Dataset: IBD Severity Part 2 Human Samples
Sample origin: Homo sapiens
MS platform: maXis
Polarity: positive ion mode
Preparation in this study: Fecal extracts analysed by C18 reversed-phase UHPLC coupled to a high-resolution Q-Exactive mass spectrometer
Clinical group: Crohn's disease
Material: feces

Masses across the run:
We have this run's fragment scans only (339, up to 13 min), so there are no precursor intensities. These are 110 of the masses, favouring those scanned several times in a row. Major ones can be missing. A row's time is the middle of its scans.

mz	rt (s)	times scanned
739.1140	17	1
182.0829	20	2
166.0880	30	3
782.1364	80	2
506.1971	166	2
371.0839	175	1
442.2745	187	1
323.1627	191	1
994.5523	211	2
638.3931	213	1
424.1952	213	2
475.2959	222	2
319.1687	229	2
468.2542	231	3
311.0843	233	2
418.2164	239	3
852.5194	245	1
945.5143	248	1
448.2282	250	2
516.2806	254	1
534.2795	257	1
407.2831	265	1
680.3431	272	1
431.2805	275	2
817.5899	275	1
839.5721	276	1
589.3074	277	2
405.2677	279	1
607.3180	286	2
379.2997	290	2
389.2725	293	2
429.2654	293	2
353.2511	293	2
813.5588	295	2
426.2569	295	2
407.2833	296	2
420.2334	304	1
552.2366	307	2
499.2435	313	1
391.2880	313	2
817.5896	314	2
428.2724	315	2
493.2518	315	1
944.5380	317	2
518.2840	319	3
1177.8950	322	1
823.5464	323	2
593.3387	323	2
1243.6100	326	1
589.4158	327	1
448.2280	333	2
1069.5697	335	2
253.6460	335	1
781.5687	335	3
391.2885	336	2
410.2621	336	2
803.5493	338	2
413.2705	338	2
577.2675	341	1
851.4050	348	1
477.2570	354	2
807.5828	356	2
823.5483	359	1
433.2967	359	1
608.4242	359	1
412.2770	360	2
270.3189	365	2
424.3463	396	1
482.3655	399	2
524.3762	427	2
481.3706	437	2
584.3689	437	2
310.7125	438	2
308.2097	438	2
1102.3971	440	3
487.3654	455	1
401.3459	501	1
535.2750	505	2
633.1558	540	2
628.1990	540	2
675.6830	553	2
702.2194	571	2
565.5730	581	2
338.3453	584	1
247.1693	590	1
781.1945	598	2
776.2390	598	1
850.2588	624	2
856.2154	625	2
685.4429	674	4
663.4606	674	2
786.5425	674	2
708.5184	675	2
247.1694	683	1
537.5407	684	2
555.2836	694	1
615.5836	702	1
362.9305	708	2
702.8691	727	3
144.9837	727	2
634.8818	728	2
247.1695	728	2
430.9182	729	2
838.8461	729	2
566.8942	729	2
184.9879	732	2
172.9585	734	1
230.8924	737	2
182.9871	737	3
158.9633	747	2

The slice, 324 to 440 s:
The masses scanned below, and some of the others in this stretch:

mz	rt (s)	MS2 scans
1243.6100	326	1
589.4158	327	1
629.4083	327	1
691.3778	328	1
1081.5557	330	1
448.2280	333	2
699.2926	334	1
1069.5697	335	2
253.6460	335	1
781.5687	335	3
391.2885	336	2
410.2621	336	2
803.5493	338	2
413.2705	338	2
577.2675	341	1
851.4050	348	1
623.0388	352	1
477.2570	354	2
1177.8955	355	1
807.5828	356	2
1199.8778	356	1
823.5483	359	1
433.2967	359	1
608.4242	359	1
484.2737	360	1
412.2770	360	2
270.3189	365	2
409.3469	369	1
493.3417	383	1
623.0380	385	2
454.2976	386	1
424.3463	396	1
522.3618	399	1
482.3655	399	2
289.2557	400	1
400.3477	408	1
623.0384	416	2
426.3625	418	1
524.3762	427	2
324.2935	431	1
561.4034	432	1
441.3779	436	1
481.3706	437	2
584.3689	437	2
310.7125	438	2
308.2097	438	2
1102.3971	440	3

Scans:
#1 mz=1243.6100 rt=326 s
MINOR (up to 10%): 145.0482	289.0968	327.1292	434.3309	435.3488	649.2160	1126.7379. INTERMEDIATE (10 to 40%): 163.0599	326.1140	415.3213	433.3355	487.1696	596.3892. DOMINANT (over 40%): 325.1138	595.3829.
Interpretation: C57H95O29+; most likely C57H94O29 as [M+H]+. No structure assigned. Confidence 0.91. Class: Steroids and steroid derivatives.
Peak assignments:
- m/z 487.1696 C36H23O2+
- m/z 415.3213 C27H43O3+
- m/z 327.1292 C12H23O10+
- m/z 325.1138 C12H21O10+
- m/z 163.0599 C6H11O5+
Structure candidates for C57H94O29 [M+H]+, most likely first:
- CC1=C(CCC(C)COC2OC(CO)C(O)C(O)C2O)OC2CC3C4CCC5CC(OC6OC(CO)C(OC7OC(CO)C(O)C(OC8OC(CO)C(O)C(O)C8O)C7OC7OC(CO)C(O)C(O)C7O)C(O)C6O)C(O)CC5(C)C4CCC3(C)C12 7%
- CC1CCC2(OC1)OC1CC3C4CCC5CC(OC6OC(CO)C(O)C(OC7OC(CO)C(OC8OC(CO)C(O)C(OC9OC(CO)C(O)C(O)C9O)C8OC8OC(CO)C(O)C(O)C8O)C(O)C7O)C6O)C(O)CC5(C)C4CCC3(C)C1C2C 6%
- CC1CCC2(OC1)OC1CC3C4CCC5CC(OC6OC(CO)C(OC7OC(CO)C(O)C(OC8OC(CO)C(O)C(OC9OC(CO)C(O)C(O)C9O)C8O)C7OC7OC(CO)C(O)C(O)C7O)C(O)C6O)C(O)CC5(C)C4CCC3(C)C1C2C 3%
- other 84%

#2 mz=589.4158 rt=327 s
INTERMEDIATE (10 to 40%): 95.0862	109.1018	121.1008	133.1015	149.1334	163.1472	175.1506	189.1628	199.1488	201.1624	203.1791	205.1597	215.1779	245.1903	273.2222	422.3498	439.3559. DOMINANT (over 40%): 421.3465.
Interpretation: C35H57O7+; most likely C35H56O7 as [M+H]+. No structure assigned. Confidence 0.76.
Peak assignments:
- m/z 421.3465 C30H45O+ (C5H12O6 lost)
- m/z 273.2222 C19H29O+
- m/z 245.1903 C17H25O+
- m/z 205.1597 C14H21O+
- m/z 203.1791 C15H23+
- m/z 199.1488 C15H19+
- m/z 149.1334 C11H17+
- m/z 133.1015 C10H13+
- m/z 121.1008 C9H13+
- m/z 109.1018 C8H13+
- m/z 95.0862 C7H11+

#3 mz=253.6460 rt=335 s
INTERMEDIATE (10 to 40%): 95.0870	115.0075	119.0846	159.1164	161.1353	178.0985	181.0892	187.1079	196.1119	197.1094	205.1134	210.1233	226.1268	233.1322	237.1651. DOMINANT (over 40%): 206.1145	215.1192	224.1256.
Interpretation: No confident match or formula.

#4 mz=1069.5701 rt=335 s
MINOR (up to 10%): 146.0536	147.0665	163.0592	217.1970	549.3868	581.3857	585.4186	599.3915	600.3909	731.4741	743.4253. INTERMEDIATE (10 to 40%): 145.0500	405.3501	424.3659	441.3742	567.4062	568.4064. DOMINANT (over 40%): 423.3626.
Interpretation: Likely Soyasaponin bg, CC1=C(O)C(=O)CC(OC2CC(C)(C)CC3C4=CCC5C6(C)CCC(OC7OC(C(=O)O)C(O)C(O)C7OC7OC(CO)C(O)C(O)C7OC7OC(C)C(O)C(O)C7O)C(C)(CO)C6CCC5(C)C4(C)CCC23C)O1 or a close isomer (C54H84O21, [M+H]+). A better scan would help confirm this. Confidence 0.80.
Peak assignments:
- m/z 743.4253 C38H63O14+
- m/z 731.4741 C42H67O10+
- m/z 441.3742 C30H49O2+
- m/z 423.3626 C30H47O+
- m/z 147.0665 C6H11O4+
- m/z 145.0500 C6H9O4+
Structure candidates for C54H84O21 [M+H]+, most likely first:
- Soyasaponin bg, CC1=C(O)C(=O)CC(OC2CC(C)(C)CC3C4=CCC5C6(C)CCC(OC7OC(C(=O)O)C(O)C(O)C7OC7OC(CO)C(O)C(O)C7OC7OC(C)C(O)C(O)C7O)C(C)(CO)C6CCC5(C)C4(C)CCC23C)O1 46%
- other 54%

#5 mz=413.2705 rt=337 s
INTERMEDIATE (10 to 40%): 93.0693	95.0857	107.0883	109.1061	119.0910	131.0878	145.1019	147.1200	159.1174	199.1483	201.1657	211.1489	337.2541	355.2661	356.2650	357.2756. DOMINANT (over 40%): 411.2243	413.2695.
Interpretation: Ion formula C24H38NaO4+; adduct and structure open. A better scan would help confirm this.

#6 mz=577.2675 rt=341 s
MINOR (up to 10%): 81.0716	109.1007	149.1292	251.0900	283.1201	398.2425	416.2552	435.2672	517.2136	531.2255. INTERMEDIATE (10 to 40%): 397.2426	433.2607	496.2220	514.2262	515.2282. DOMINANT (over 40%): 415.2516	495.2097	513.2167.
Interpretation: Tentatively para-Hydroxyatorvastatin, CC(C)c1c(C(=O)Nc2ccc(O)cc2)c(-c2ccccc2)c(-c2ccc(F)cc2)n1CCC(O)CC(O)CC(=O)O or a related isomer (C33H35FN2O6, [M+H]+). The selected precursor is its M+2 isotope peak. Confidence 0.53.

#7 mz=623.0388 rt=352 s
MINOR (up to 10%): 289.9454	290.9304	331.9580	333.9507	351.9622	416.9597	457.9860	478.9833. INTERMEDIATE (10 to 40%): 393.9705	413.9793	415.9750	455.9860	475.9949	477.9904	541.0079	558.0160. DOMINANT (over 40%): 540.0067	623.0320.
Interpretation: Reads as inorganic or metal-containing ion. A better scan would help confirm this. Confidence 0.78.

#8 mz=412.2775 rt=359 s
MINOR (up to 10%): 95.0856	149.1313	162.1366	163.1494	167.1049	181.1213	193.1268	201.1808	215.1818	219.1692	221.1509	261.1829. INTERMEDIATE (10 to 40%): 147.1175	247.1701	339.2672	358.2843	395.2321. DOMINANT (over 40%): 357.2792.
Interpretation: By mass alone: 147.1175 C11H15+, 95.0856 C7H11+.

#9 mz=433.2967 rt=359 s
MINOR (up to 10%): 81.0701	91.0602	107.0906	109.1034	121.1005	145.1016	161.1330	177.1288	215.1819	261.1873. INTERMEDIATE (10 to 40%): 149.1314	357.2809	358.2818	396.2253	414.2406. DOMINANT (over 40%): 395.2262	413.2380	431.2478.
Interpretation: Ion formula C24H42NaO5+; adduct and structure open. This ion alone may not settle the call. Much of the strong signal is not assigned to this ion.

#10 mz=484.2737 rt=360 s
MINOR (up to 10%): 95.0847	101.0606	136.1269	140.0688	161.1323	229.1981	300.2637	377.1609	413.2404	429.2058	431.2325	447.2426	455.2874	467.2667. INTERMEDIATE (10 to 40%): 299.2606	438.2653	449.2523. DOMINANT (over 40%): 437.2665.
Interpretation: Tentative composition C21H43NO9P+. A better scan would help confirm this.

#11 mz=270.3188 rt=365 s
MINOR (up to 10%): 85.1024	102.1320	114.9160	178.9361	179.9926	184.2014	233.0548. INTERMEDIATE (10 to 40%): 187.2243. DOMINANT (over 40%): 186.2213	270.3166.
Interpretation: Ion formula C18H40N+; adduct and structure open. A better scan would help confirm this. Confidence 0.98.
Peak assignments:
- m/z 270.3166 C18H40N+ precursor
- m/z 186.2213 C12H28N+ (C6H12 lost)
- m/z 85.1024 C6H13+ (C12H27N lost)

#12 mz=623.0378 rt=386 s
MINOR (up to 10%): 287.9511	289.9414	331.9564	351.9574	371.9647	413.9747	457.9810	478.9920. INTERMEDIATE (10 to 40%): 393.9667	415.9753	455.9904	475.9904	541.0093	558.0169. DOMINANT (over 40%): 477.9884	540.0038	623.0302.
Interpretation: Reads as inorganic or metal-containing ion. Confidence 0.80.

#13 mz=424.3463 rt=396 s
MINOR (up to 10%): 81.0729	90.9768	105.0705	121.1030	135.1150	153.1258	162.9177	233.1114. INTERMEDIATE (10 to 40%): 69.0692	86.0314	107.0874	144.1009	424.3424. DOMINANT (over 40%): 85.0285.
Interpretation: Ion formula C25H46NO4+; adduct and structure open. A better scan would help confirm this. Confidence 0.98.
Peak assignments:
- m/z 424.3424 C25H46NO4+ precursor
- m/z 105.0705 C8H9+
- m/z 85.0285 C4H5O2+
- m/z 69.0692 C5H9+

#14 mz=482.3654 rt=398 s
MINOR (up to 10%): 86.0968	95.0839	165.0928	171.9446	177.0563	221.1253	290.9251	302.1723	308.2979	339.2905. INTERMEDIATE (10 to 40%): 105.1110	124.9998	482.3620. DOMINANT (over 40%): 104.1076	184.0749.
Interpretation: Likely the lipid LPC O-16:0 (C24H52NO6P, [M+H]+). Confidence 0.72.
Peak assignments:
- m/z 482.3620 C24H53NO6P+ precursor
- m/z 339.2905 C21H39O3+
- m/z 124.9998 C2H6O4P+
- m/z 104.1076 C5H14NO+
- m/z 86.0968 C5H12N+

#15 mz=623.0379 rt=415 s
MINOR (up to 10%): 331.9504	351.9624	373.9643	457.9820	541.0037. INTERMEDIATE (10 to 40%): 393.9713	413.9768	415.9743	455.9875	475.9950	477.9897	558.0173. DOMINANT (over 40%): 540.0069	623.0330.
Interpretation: Reads as inorganic or metal-containing ion. Confidence 0.80.

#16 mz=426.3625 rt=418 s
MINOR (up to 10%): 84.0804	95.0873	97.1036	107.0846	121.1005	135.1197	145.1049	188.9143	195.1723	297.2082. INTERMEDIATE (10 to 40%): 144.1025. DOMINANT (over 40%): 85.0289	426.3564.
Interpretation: Ion formula C25H48NO4+; adduct and structure open. A better scan would help confirm this. Confidence 0.95.
Peak assignments:
- m/z 426.3564 C25H48NO4+ precursor
- m/z 144.1025 C7H14NO2+
- m/z 121.1005 C9H13+
- m/z 85.0289 C4H5O2+
- m/z 84.0804 C5H10N+

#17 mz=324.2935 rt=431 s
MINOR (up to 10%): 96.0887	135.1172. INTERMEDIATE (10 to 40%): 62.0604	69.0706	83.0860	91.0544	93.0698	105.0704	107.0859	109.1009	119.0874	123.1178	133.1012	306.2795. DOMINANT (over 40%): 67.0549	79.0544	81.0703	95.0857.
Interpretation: C20H38NO2+; most likely C20H37NO2 as [M+H]+. No structure assigned. Confidence 0.96.
Peak assignments:
- m/z 306.2795 C20H36NO+ (H2O lost)
- m/z 135.1172 C10H15+ (C10H23NO2 lost)
- m/z 133.1012 C10H13+
- m/z 123.1178 C9H15+
- m/z 109.1009 C8H13+
- m/z 107.0859 C8H11+
- m/z 105.0704 C8H9+
- m/z 95.0857 C7H11+
- m/z 93.0698 C7H9+
- m/z 91.0544 C7H7+
- m/z 83.0860 C6H11+
- m/z 81.0703 C6H9+
- m/z 79.0544 C6H7+
- m/z 69.0706 C5H9+
- m/z 67.0549 C5H7+
- m/z 62.0604 C2H8NO+

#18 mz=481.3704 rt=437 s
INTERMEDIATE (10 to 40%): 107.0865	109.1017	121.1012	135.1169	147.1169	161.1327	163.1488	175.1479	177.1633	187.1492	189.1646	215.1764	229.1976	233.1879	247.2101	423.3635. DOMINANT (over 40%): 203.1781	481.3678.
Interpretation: C30H50NaO3+; most likely C30H50O3 as [M+Na]+. No structure assigned. Confidence 0.85.
Peak assignments:
- m/z 481.3678 C30H50NaO3+ precursor
- m/z 423.3635 C30H47O+
- m/z 233.1879 C14H26NaO+
- m/z 189.1646 C14H21+
- m/z 187.1492 C14H19+
- m/z 177.1633 C13H21+
- m/z 175.1479 C13H19+
- m/z 163.1488 C12H19+
- m/z 161.1327 C12H17+
- m/z 147.1169 C11H15+
- m/z 135.1169 C10H15+
- m/z 121.1012 C9H13+
- m/z 109.1017 C8H13+
- m/z 107.0865 C8H11+

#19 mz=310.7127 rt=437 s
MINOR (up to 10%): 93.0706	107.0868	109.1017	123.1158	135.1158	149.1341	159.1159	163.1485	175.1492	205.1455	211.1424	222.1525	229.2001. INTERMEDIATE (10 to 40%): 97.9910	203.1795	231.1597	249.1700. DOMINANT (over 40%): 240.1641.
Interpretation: By mass alone: 109.1017 C8H13+, 93.0706 C7H9+.

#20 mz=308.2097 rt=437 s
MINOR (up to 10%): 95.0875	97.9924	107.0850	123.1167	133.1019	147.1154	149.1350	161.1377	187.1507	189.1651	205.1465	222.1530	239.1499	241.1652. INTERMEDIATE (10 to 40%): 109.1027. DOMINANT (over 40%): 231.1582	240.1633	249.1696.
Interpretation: By mass alone: 133.1019 C10H13+, 123.1167 C9H15+.

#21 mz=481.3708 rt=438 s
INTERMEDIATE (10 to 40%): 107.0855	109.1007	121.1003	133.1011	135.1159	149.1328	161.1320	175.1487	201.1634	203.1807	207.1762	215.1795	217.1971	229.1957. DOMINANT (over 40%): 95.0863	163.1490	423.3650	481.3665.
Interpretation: C30H50NaO3+; most likely C30H50O3 as [M+Na]+. No structure assigned. Confidence 0.85.
Peak assignments:
- m/z 481.3665 C30H50NaO3+ precursor
- m/z 229.1957 C17H25+
- m/z 215.1795 C16H23+
- m/z 203.1807 C15H23+
- m/z 201.1634 C15H21+
- m/z 175.1487 C13H19+
- m/z 163.1490 C12H19+
- m/z 161.1320 C12H17+
- m/z 149.1328 C11H17+
- m/z 133.1011 C10H13+
- m/z 109.1007 C8H13+
- m/z 107.0855 C8H11+
- m/z 95.0863 C7H11+

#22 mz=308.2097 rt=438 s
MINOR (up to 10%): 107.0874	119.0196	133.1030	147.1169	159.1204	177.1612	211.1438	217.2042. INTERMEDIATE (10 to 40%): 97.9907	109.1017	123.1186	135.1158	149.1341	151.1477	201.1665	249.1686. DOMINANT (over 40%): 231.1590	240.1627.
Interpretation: By mass alone: 147.1169 C11H15+, 109.1017 C8H13+.

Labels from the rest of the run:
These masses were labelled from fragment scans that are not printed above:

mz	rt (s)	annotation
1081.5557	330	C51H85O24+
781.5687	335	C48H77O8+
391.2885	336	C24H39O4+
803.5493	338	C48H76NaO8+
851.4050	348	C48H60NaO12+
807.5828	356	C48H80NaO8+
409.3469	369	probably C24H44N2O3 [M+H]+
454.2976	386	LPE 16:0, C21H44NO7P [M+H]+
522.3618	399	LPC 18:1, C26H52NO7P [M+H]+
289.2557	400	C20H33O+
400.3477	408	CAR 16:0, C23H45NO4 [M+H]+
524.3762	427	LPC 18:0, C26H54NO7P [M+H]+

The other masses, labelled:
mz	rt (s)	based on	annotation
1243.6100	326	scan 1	probably C57H94O29 [M+H]+
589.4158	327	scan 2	probably C35H56O7 [M+H]+
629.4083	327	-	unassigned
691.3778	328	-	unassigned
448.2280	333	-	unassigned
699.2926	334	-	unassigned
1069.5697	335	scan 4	likely Soyasaponin bg or an isomer, C54H84O21 [M+H]+
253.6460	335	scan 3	unassigned
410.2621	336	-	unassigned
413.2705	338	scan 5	probably C24H38NaO4+
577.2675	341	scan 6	perhaps an isotope peak of C33H36FN2O6+
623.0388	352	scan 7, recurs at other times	probably an inorganic or metal-containing ion (perhaps background, or a peak's tail)
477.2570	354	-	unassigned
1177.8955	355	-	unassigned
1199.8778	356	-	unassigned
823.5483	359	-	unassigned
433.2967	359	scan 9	probably C24H42NaO5+ (the spectrum may be mixed)
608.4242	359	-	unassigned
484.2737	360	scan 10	tentatively C21H43NO9P+
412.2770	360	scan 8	unassigned
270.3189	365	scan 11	probably C18H40N+
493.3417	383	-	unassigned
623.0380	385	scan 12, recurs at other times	probably an inorganic or metal-containing ion (perhaps background, or a peak's tail)
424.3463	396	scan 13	probably C25H46NO4+
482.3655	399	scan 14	likely LPC O-16:0, C24H52NO6P [M+H]+
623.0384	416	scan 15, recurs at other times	probably an inorganic or metal-containing ion (perhaps background, or a peak's tail)
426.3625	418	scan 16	probably C25H48NO4+
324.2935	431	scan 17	probably C20H37NO2 [M+H]+
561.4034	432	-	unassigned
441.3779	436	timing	probably [M+H-H2O]+ of the molecule that gives 481.3706 (C30H50O3)
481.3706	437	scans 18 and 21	probably C30H50O3 [M+Na]+
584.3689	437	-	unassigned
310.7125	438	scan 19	unassigned
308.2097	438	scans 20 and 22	unassigned
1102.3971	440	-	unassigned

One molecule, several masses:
- At 437 s, 2 masses probably come from one molecule, C30H50O3: 481.3706 [M+Na]+ and 441.3779 [M+H-H2O]+.